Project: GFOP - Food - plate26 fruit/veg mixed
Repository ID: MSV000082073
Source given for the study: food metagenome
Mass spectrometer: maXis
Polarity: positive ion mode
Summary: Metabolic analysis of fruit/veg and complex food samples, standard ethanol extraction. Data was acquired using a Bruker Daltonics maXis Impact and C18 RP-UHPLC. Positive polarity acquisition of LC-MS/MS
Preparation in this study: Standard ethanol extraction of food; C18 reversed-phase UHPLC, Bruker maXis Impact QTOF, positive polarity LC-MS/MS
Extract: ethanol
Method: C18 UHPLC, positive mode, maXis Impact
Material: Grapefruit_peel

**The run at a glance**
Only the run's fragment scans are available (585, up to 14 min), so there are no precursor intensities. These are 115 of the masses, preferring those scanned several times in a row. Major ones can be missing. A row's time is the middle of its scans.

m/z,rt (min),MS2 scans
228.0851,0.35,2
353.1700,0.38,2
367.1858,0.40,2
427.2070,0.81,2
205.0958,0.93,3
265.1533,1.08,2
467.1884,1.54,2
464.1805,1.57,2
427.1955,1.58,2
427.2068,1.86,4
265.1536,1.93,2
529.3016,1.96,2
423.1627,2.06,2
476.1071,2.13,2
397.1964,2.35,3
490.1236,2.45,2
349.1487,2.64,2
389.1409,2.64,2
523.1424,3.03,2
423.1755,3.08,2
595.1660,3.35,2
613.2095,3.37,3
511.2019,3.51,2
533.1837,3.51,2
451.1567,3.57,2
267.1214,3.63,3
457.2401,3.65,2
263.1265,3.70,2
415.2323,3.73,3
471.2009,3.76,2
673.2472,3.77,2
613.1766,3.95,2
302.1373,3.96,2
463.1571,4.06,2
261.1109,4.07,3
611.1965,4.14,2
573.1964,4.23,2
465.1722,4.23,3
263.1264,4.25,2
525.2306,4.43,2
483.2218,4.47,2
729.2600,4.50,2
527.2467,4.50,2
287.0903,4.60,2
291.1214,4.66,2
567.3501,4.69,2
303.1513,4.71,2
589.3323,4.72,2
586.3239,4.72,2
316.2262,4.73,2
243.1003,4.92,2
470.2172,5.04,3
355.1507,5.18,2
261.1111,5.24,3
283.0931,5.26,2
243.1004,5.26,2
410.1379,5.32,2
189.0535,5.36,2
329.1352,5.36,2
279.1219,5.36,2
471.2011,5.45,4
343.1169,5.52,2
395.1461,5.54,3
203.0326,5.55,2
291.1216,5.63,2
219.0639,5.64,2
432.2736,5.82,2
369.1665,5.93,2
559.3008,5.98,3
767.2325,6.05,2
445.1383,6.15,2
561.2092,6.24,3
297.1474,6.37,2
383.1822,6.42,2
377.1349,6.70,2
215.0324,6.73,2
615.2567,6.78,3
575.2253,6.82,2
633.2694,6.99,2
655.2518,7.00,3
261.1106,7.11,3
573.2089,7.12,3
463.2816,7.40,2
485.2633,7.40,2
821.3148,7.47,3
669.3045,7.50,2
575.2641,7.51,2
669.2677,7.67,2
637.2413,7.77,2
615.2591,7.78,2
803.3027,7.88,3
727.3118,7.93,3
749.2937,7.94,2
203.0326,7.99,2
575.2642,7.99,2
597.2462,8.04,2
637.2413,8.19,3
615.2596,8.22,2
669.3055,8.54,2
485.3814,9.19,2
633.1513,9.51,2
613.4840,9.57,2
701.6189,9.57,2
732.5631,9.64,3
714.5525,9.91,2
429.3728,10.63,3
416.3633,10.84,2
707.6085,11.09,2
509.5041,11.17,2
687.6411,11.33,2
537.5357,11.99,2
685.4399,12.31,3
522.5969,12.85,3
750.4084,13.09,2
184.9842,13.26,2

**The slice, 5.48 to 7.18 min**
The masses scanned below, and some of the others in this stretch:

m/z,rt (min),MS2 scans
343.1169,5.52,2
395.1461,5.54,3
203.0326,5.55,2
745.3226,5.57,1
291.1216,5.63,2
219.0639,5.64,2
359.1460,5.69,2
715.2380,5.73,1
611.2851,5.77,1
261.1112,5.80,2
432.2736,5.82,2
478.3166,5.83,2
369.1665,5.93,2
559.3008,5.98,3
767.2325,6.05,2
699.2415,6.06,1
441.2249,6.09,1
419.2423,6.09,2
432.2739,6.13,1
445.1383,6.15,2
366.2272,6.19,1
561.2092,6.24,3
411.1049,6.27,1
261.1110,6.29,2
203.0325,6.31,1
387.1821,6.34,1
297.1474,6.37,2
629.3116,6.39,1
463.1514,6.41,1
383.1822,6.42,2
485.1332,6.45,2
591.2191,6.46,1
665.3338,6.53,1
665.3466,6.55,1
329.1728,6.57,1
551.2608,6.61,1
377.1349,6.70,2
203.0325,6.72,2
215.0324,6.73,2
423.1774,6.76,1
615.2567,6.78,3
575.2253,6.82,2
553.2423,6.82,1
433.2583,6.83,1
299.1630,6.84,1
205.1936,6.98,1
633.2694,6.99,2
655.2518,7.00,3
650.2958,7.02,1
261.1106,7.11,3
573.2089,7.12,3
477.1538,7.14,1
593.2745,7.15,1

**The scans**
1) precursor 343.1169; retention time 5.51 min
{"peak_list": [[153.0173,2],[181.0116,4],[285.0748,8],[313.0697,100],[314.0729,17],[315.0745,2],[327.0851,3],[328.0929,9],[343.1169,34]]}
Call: [M+H]+ of 6-Demethoxytangeretin (C19H18O6); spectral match. COc1ccc(-c2cc(=O)c3c(OC)cc(OC)c(OC)c3o2)cc1.
Assigned peaks: 153.0173 C7H5O4+ | 181.0116 C8H5O5+ | 285.0748 C16H13O5+ (loss of C3H6O) | 313.0697 C17H13O6+ (loss of C2H6) | 327.0851 C18H15O6+ (loss of CH4) | 343.1169 precursor

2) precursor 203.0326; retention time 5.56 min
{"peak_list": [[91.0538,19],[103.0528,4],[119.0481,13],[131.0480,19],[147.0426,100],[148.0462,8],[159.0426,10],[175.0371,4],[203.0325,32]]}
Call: Composition C11H7O4+; not identified further.
Assigned peaks: 119.0481 C8H7O+ (loss of C3O3) | 131.0480 C9H7O+ (loss of C2O3) | 147.0426 C9H7O2+ (loss of C2O2) | 159.0426 C10H7O2+ (loss of CO2) | 203.0325 precursor

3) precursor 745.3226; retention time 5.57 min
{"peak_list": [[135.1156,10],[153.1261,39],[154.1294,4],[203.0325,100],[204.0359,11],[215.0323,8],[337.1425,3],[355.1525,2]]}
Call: Composition C42H49O12+; not identified further. Class: Coumarins and derivatives.
Assigned peaks: 135.1156 C10H15+ | 153.1261 C10H17O+ | 203.0325 C11H7O4+ | 215.0323 C12H7O4+

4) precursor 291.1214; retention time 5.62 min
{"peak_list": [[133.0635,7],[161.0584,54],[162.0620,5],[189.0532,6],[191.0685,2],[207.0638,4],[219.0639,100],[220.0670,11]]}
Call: C16H19O5+; most likely C16H18O5 as [M+H]+. No structure assigned.
Assigned peaks: 133.0635 C9H9O+ | 161.0584 C10H9O2+ | 189.0532 C11H9O3+ | 219.0639 C12H11O4+ (loss of C4H8O)
Chance of each structure: Isosibiricin, COc1cc(OC)c2ccc(=O)oc2c1CC(=O)C(C)C as [M+H]+: 12% | Sibiricin, COc1cc(OC)c2ccc(=O)oc2c1CC1OC1(C)C as [M+H]+: 4% | Isomexoticin, COc1cc(OC)c2ccc(=O)oc2c1CC(O)C(C)(C)O as [M+H-H2O]+: 3% | not listed: 81%

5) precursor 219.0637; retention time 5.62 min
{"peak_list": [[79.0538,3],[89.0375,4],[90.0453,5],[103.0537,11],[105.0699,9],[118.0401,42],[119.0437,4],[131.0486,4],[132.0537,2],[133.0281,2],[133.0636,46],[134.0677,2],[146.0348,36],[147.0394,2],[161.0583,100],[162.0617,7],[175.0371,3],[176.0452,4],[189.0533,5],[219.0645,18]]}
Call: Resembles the [M+H]+ spectrum of Anhydrobrazilic Acid (COc1ccc2c(=O)c(CC(=O)O)coc2c1, m/z 235.0601); the precursor differs by -O. Likely C12H10O4, observed as [M+H]+. Reads as one oxygen fewer (a deoxy form). The formula is firmer than the structure.
Assigned peaks: 89.0375 C7H5+ | 103.0537 C8H7+ | 105.0699 C8H9+ | 133.0636 C9H9O+ (loss of C3H2O3) | 161.0583 C10H9O2+ (loss of C2H2O2) | 189.0533 C11H9O3+ (loss of CH2O) | 219.0645 precursor

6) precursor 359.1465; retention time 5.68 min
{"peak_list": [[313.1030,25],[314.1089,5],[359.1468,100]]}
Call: C18H24NaO6+; most likely C18H24O6 as [M+Na]+. No structure assigned.
Assigned peaks: 313.1030 C16H18NaO5+ (loss of C2H6O) | 359.1468 precursor
Chance of each structure for C18H24O6 [M+Na]+: CCOC(C)(C)C(O)Cc1c(OC)cc(OC)c2ccc(=O)oc12: 7% | CCOC(C)(C)C(O)Cc1c(OC)c(OC)cc2ccc(=O)oc12: 4% | not listed: 89%

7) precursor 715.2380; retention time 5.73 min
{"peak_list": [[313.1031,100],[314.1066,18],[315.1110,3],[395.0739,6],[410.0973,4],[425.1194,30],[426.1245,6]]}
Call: Formula candidates: C27H43N2O20+, score 0.16.

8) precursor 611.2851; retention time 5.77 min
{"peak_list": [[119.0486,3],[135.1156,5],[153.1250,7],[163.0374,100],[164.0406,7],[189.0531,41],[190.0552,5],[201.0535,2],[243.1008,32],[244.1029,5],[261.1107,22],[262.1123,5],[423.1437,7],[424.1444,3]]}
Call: C34H43O10+; most likely C34H42O10 as [M+H]+. No structure assigned.
Assigned peaks: 135.1156 C10H15+ | 153.1250 C10H17O+ | 163.0374 C9H7O3+ | 189.0531 C11H9O3+ | 243.1008 C15H15O3+ | 261.1107 C15H17O4+ | 423.1437 C24H23O7+

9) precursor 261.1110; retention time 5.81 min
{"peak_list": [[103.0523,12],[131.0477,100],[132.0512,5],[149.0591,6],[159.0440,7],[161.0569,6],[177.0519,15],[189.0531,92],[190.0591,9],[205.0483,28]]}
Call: Composition C15H17O4+; not identified further.
Assigned peaks: 103.0523 C8H7+ | 131.0477 C9H7O+ | 149.0591 C9H9O2+ | 159.0440 C10H7O2+ | 161.0569 C10H9O2+ | 177.0519 C10H9O3+ (loss of C5H8O) | 189.0531 C11H9O3+ (loss of C4H8O) | 205.0483 C11H9O4+ (loss of C4H8)

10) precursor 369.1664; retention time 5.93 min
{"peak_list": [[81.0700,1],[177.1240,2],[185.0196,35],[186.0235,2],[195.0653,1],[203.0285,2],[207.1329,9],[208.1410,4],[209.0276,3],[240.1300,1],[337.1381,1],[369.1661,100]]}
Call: Tentatively COC(C)(C)C(O)CCC(C)=CCOc1ccc2ccc(=O)oc2c1 (C20H26O5, [M+Na]+).
Assigned peaks: 177.1240 C10H18NaO+ | 185.0196 C9H6NaO3+ | 203.0285 C9H8NaO4+ | 207.1329 C11H20NaO2+ | 369.1661 precursor
Chance of each structure for C20H26O5 [M+Na]+: COC(C)(C)C(O)CCC(C)=CCOc1ccc2ccc(=O)oc2c1: 54% | not listed: 46%

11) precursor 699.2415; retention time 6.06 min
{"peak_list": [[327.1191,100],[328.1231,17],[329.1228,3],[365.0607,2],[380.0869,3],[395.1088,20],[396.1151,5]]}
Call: Formula candidates: C39H39O12+, score 0.18.

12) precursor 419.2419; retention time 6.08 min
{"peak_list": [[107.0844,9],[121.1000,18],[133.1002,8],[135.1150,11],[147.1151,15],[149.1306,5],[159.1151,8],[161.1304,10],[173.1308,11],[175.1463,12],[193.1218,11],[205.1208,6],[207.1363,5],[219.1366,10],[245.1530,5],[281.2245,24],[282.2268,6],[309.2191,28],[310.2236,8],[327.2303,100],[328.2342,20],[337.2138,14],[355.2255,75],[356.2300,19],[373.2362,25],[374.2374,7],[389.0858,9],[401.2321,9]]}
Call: Tentatively CC(C)C1=CC23CCC4C(C)(C(=O)O)CCCC4(C)C2CC1C(C(=O)O)C3C(=O)O (C24H34O6, [M+H]+).
Assigned peaks: 107.0844 C8H11+ | 121.1000 C9H13+ | 133.1002 C10H13+ | 135.1150 C10H15+ | 147.1151 C11H15+ | 149.1306 C11H17+ | 159.1151 C12H15+ | 161.1304 C12H17+ | 173.1308 C13H17+ | 175.1463 C13H19+ | 193.1218 C12H17O2+ | 205.1208 C13H17O2+ | 207.1363 C13H19O2+ | 219.1366 C14H19O2+ | 245.1530 C16H21O2+ | 281.2245 C21H29+ | 309.2191 C22H29O+ | 327.2303 C22H31O2+ (loss of C2H4O4) | 337.2138 C23H29O2+ | 355.2255 C23H31O3+ (loss of CH2O2 + H2O) | 373.2362 C23H33O4+ (loss of CH2O2) | 401.2321 C24H33O5+ (loss of H2O)
Chance of each structure for C24H34O6 [M+H]+: CC(C)C1=CC23CCC4C(C)(C(=O)O)CCCC4(C)C2CC1C(C(=O)O)C3C(=O)O: 56% | CC(C)C12C=C3C(CC4C(C)(C(=O)O)CCCC4(C)C3CC1)C(C(=O)O)C2C(=O)O: 7% | CC(C)C1=CC23CCC4C(C)(C(=O)O)CCCC4(C)C2CC1C(OC=O)C3OC=O: 5% | CC(C)C1=CC23CCC4C(C)(C(=O)O)CCCC4(C)C2CC1C(OC=O)C3C(=O)O: 5% | not listed: 27%

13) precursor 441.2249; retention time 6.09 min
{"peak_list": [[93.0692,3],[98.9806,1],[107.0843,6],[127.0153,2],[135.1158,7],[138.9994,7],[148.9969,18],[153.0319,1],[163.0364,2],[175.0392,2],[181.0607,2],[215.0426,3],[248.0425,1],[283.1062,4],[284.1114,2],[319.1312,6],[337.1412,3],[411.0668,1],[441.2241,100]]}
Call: Elutes with scan 12, and the two masses fit one molecule, C24H34O6, as [M+H]+ there and [M+Na]+ here. So this ion is probably C24H34NaO6+.

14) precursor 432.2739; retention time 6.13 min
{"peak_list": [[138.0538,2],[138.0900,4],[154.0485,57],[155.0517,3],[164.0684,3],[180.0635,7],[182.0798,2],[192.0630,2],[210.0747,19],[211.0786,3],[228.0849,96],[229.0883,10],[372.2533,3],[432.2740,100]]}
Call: Formula candidates: C25H38NO5+, score 0.59; C22H42NO5S+, score 0.10. Under C25H38NO5+: fragment formulas: 228.0849 C10H14NO5+, 210.0747 C10H12NO4+, 180.0635 C9H10NO3+, 154.0485 C7H8NO3+.

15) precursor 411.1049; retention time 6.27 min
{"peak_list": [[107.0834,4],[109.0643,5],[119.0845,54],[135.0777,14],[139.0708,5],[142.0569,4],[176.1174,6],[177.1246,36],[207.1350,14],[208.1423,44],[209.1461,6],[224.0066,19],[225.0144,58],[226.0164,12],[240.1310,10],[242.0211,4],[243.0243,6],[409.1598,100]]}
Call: Ion formula probably C20H20NaO8+.

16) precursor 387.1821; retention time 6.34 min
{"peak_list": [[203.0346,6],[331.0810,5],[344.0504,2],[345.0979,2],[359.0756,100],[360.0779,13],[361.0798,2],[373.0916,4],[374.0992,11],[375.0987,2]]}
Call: Ion formula probably C22H27O6+. This ion alone may not settle the call. Some main peaks are unassigned, so the spectrum may be mixed.

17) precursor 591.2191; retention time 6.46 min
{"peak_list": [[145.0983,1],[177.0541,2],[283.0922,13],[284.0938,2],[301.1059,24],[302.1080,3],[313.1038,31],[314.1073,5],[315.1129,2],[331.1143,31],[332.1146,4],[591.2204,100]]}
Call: C31H36NaO10+; most likely C31H36O10 as [M+Na]+. No structure assigned.
Assigned peaks: 177.0541 C10H9O3+ | 301.1059 C17H17O5+ | 591.2204 precursor

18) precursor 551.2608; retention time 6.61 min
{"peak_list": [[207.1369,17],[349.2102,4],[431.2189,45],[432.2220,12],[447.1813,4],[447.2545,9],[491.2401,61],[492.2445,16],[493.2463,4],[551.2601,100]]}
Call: C30H40NaO8+; most likely C30H40O8 as [M+Na]+. No structure assigned.
Assigned peaks: 207.1369 C13H19O2+ | 551.2601 precursor

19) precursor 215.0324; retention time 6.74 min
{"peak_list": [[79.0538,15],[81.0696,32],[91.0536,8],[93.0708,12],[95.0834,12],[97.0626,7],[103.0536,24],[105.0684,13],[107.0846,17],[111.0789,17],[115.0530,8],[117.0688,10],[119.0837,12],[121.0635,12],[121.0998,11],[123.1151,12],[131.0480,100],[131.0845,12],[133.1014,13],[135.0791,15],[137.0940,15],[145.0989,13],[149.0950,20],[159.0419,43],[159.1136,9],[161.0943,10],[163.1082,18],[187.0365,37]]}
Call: Ion formula probably C12H7O4+. Some main peaks are unassigned, so the spectrum may be mixed.

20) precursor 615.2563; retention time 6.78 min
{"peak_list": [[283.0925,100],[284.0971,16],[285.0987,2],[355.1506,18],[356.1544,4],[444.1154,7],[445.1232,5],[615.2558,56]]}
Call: Ion formula probably C34H40NaO9+. A better scan would help confirm this.

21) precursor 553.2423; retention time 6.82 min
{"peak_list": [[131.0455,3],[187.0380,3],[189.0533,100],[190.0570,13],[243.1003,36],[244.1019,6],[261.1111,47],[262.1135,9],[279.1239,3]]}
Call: Ion formula probably C31H37O9+. This ion alone may not settle the call.
Assigned peaks: 189.0533 C11H9O3+ | 243.1003 C15H15O3+ | 261.1111 C15H17O4+

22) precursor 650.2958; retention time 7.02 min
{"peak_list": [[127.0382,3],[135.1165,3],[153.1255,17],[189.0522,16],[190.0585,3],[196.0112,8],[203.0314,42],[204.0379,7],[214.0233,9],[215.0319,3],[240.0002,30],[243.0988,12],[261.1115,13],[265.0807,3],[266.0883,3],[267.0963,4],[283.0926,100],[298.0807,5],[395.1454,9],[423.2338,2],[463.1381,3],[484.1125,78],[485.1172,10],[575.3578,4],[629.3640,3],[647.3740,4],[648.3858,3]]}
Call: C36H44NO10+; most likely C36H40O10 as [M+NH4]+. No structure assigned.
Assigned peaks: 153.1255 C10H17O+ | 189.0522 C11H9O3+ | 203.0314 C11H7O4+ | 243.0988 C15H15O3+ | 261.1115 C15H17O4+ | 283.0926 C17H15O4+ | 395.1454 C23H23O6+

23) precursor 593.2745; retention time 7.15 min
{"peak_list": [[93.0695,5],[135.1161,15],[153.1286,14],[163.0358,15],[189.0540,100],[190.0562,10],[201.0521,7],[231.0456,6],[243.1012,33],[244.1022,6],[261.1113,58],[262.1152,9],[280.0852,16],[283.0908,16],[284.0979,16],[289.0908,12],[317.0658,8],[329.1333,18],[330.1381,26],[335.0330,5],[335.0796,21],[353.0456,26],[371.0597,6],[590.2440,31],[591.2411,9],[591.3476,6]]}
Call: By mass alone: 135.1161 C10H15+, 93.0695 C7H9+.

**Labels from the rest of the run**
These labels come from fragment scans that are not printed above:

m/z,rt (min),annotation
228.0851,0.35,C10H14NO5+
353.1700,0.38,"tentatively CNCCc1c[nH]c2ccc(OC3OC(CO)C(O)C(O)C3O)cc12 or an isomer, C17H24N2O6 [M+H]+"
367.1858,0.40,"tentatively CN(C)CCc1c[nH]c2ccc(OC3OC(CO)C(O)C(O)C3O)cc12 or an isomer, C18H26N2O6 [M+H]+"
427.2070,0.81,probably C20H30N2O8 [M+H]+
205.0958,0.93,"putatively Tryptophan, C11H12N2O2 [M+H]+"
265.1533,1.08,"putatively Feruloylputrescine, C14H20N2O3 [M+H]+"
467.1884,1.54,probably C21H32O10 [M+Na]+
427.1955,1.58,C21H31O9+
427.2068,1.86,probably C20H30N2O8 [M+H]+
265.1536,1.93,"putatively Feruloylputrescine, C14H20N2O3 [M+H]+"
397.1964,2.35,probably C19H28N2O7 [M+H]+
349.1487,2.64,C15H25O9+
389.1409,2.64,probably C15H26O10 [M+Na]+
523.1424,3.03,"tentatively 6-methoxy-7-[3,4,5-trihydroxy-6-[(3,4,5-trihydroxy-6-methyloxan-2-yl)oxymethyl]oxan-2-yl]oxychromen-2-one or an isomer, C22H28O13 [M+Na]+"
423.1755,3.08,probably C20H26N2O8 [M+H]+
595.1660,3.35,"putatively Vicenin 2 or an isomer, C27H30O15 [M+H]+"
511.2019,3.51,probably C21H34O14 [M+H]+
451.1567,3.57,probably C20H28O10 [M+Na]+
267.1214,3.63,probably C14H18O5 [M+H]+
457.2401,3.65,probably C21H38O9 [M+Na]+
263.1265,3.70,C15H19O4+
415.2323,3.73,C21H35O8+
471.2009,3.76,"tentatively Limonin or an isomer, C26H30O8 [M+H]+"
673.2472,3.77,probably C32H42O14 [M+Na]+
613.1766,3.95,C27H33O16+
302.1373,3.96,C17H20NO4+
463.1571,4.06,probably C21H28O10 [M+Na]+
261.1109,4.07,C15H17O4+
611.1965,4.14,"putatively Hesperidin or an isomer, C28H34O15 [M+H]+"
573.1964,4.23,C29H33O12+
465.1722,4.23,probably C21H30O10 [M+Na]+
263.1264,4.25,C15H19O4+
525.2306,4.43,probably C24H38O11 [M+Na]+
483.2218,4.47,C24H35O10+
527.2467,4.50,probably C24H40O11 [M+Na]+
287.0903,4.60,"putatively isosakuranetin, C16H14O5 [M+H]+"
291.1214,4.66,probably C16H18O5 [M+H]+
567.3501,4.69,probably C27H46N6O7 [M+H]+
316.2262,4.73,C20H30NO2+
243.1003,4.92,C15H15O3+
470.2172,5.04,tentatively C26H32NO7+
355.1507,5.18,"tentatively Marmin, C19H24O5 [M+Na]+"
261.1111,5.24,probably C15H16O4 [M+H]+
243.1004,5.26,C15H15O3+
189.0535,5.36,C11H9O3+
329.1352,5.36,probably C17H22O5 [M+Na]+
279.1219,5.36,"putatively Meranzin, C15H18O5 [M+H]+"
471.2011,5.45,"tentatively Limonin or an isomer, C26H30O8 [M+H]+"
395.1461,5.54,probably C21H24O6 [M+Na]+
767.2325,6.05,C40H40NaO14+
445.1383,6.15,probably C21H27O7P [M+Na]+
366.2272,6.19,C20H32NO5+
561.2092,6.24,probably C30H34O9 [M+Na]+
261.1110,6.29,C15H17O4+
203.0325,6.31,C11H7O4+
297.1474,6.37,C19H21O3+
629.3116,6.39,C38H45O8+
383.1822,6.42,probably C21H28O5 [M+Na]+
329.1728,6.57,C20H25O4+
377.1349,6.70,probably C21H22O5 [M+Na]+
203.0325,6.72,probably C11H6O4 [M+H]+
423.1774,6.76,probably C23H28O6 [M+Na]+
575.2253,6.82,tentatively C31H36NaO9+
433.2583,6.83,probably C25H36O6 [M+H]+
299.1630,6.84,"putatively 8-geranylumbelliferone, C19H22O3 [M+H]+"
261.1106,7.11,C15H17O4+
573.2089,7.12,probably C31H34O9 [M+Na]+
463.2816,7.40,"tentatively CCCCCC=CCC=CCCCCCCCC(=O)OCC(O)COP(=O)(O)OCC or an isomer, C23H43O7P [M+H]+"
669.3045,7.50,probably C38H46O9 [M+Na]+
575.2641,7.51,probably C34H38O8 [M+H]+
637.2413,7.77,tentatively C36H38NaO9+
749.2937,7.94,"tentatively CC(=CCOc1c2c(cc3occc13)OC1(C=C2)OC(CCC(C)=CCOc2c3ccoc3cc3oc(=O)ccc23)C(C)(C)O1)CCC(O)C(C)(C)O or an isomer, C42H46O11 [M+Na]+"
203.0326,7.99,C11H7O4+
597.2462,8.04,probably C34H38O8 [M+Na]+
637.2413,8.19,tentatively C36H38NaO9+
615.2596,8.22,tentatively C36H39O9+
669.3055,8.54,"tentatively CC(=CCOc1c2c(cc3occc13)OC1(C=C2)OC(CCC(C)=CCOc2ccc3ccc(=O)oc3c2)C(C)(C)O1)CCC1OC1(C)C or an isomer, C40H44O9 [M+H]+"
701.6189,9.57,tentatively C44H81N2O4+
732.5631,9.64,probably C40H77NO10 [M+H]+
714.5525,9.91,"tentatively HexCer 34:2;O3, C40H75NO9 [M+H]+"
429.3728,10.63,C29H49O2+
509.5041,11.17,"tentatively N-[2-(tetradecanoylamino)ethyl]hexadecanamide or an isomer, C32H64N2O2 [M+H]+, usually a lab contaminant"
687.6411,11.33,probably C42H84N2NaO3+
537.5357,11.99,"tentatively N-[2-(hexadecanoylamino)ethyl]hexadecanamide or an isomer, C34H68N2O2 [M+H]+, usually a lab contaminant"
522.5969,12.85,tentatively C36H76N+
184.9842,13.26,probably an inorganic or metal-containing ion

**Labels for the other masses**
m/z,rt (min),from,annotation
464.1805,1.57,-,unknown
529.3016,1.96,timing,probably [2M+H]+ of the molecule that gives 265.1536 (putatively Feruloylputrescine)
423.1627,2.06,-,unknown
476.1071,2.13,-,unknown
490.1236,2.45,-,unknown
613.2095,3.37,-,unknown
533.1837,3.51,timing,probably [M+Na]+ of the molecule that gives 511.2019 (C21H34O14)
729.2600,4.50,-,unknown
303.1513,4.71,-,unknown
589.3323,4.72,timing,probably [M+Na]+ of the molecule that gives 567.3501 (C27H46N6O7)
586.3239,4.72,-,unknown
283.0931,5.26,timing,probably [M+Na]+ of the molecule that gives 261.1111 (C15H16O4)
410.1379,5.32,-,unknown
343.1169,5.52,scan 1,"putatively 6-Demethoxytangeretin, C19H18O6 [M+H]+"
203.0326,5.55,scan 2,C11H7O4+
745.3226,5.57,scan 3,C42H49O12+
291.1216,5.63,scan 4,probably C16H18O5 [M+H]+
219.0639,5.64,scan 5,probably C12H10O4 [M+H]+
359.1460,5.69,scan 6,probably C18H24O6 [M+Na]+
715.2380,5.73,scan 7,unknown
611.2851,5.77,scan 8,probably C34H42O10 [M+H]+
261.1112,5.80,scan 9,C15H17O4+
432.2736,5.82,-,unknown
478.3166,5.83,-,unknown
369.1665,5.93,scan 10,"tentatively COC(C)(C)C(O)CCC(C)=CCOc1ccc2ccc(=O)oc2c1, C20H26O5 [M+Na]+"
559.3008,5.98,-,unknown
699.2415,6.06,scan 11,unknown
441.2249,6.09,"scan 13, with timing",probably [M+Na]+ of the molecule that gives 419.2423 (C24H34O6)
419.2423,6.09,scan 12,"tentatively CC(C)C1=CC23CCC4C(C)(C(=O)O)CCCC4(C)C2CC1C(C(=O)O)C3C(=O)O, C24H34O6 [M+H]+"
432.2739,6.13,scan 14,unknown
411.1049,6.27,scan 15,tentatively C20H20NaO8+
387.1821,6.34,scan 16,tentatively C22H27O6+ (the spectrum may be mixed)
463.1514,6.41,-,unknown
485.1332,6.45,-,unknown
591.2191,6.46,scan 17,probably C31H36O10 [M+Na]+
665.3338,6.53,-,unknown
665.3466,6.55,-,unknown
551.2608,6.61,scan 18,probably C30H40O8 [M+Na]+
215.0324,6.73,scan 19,tentatively C12H7O4+ (the spectrum may be mixed)
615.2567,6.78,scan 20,tentatively C34H40NaO9+
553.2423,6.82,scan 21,tentatively C31H37O9+
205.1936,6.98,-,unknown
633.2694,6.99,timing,probably [M+H]+ of the molecule that gives 650.2958 (C36H40O10)
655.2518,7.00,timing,probably [M+Na]+ of the molecule that gives 650.2958 (C36H40O10)
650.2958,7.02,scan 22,probably C36H40O10 [M+NH4]+
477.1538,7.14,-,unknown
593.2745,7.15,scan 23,unknown
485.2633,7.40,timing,probably [M+Na]+ of the molecule that gives 463.2816 (tentatively CCCCCC=CCC=CCCCCCCCC(=O)OCC(O)COP(=O)(O)OCC or an isomer)
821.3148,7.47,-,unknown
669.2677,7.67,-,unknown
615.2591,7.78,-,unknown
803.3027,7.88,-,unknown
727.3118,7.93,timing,probably [M+H]+ of the molecule that gives 749.2937 (C42H46O11)
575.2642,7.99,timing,probably [M+H]+ of the molecule that gives 597.2462 (C34H38O8)
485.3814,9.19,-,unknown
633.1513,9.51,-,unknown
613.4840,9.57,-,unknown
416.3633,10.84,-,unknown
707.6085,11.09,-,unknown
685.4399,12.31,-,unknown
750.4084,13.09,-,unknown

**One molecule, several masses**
- At 1.93 min, 2 masses probably come from one molecule, putatively Feruloylputrescine (C14H20N2O3): 265.1536 [M+H]+ and 529.3016 [2M+H]+.
- At 3.51 min, 2 masses probably come from one molecule, C21H34O14: 511.2019 [M+H]+ and 533.1837 [M+Na]+.
- At 4.69 min, 2 masses probably come from one molecule, C27H46N6O7: 567.3501 [M+H]+ and 589.3323 [M+Na]+.
- At 5.24 min, 2 masses probably come from one molecule, C15H16O4: 261.1111 [M+H]+ and 283.0931 [M+Na]+.
- At 6.09 min, 2 masses probably come from one molecule, tentatively CC(C)C1=CC23CCC4C(C)(C(=O)O)CCCC4(C)C2CC1C(C(=O)O)C3C(=O)O (C24H34O6): 419.2423 [M+H]+ and 441.2249 [M+Na]+.
- At 7.02 min, 3 masses probably come from one molecule, C36H40O10: 650.2958 [M+NH4]+, 633.2694 [M+H]+ and 655.2518 [M+Na]+.
- At 7.40 min, 2 masses probably come from one molecule, tentatively CCCCCC=CCC=CCCCCCCCC(=O)OCC(O)COP(=O)(O)OCC or an isomer (C23H43O7P): 463.2816 [M+H]+ and 485.2633 [M+Na]+.
- At 7.94 min, 2 masses probably come from one molecule, tentatively CC(=CCOc1c2c(cc3occc13)OC1(C=C2)OC(CCC(C)=CCOc2c3ccoc3cc3oc(=O)ccc23)C(C)(C)O1)CCC(O)C(C)(C)O or an isomer (C42H46O11): 749.2937 [M+Na]+ and 727.3118 [M+H]+.
- At 8.04 min, 2 masses probably come from one molecule, C34H38O8: 597.2462 [M+Na]+ and 575.2642 [M+H]+.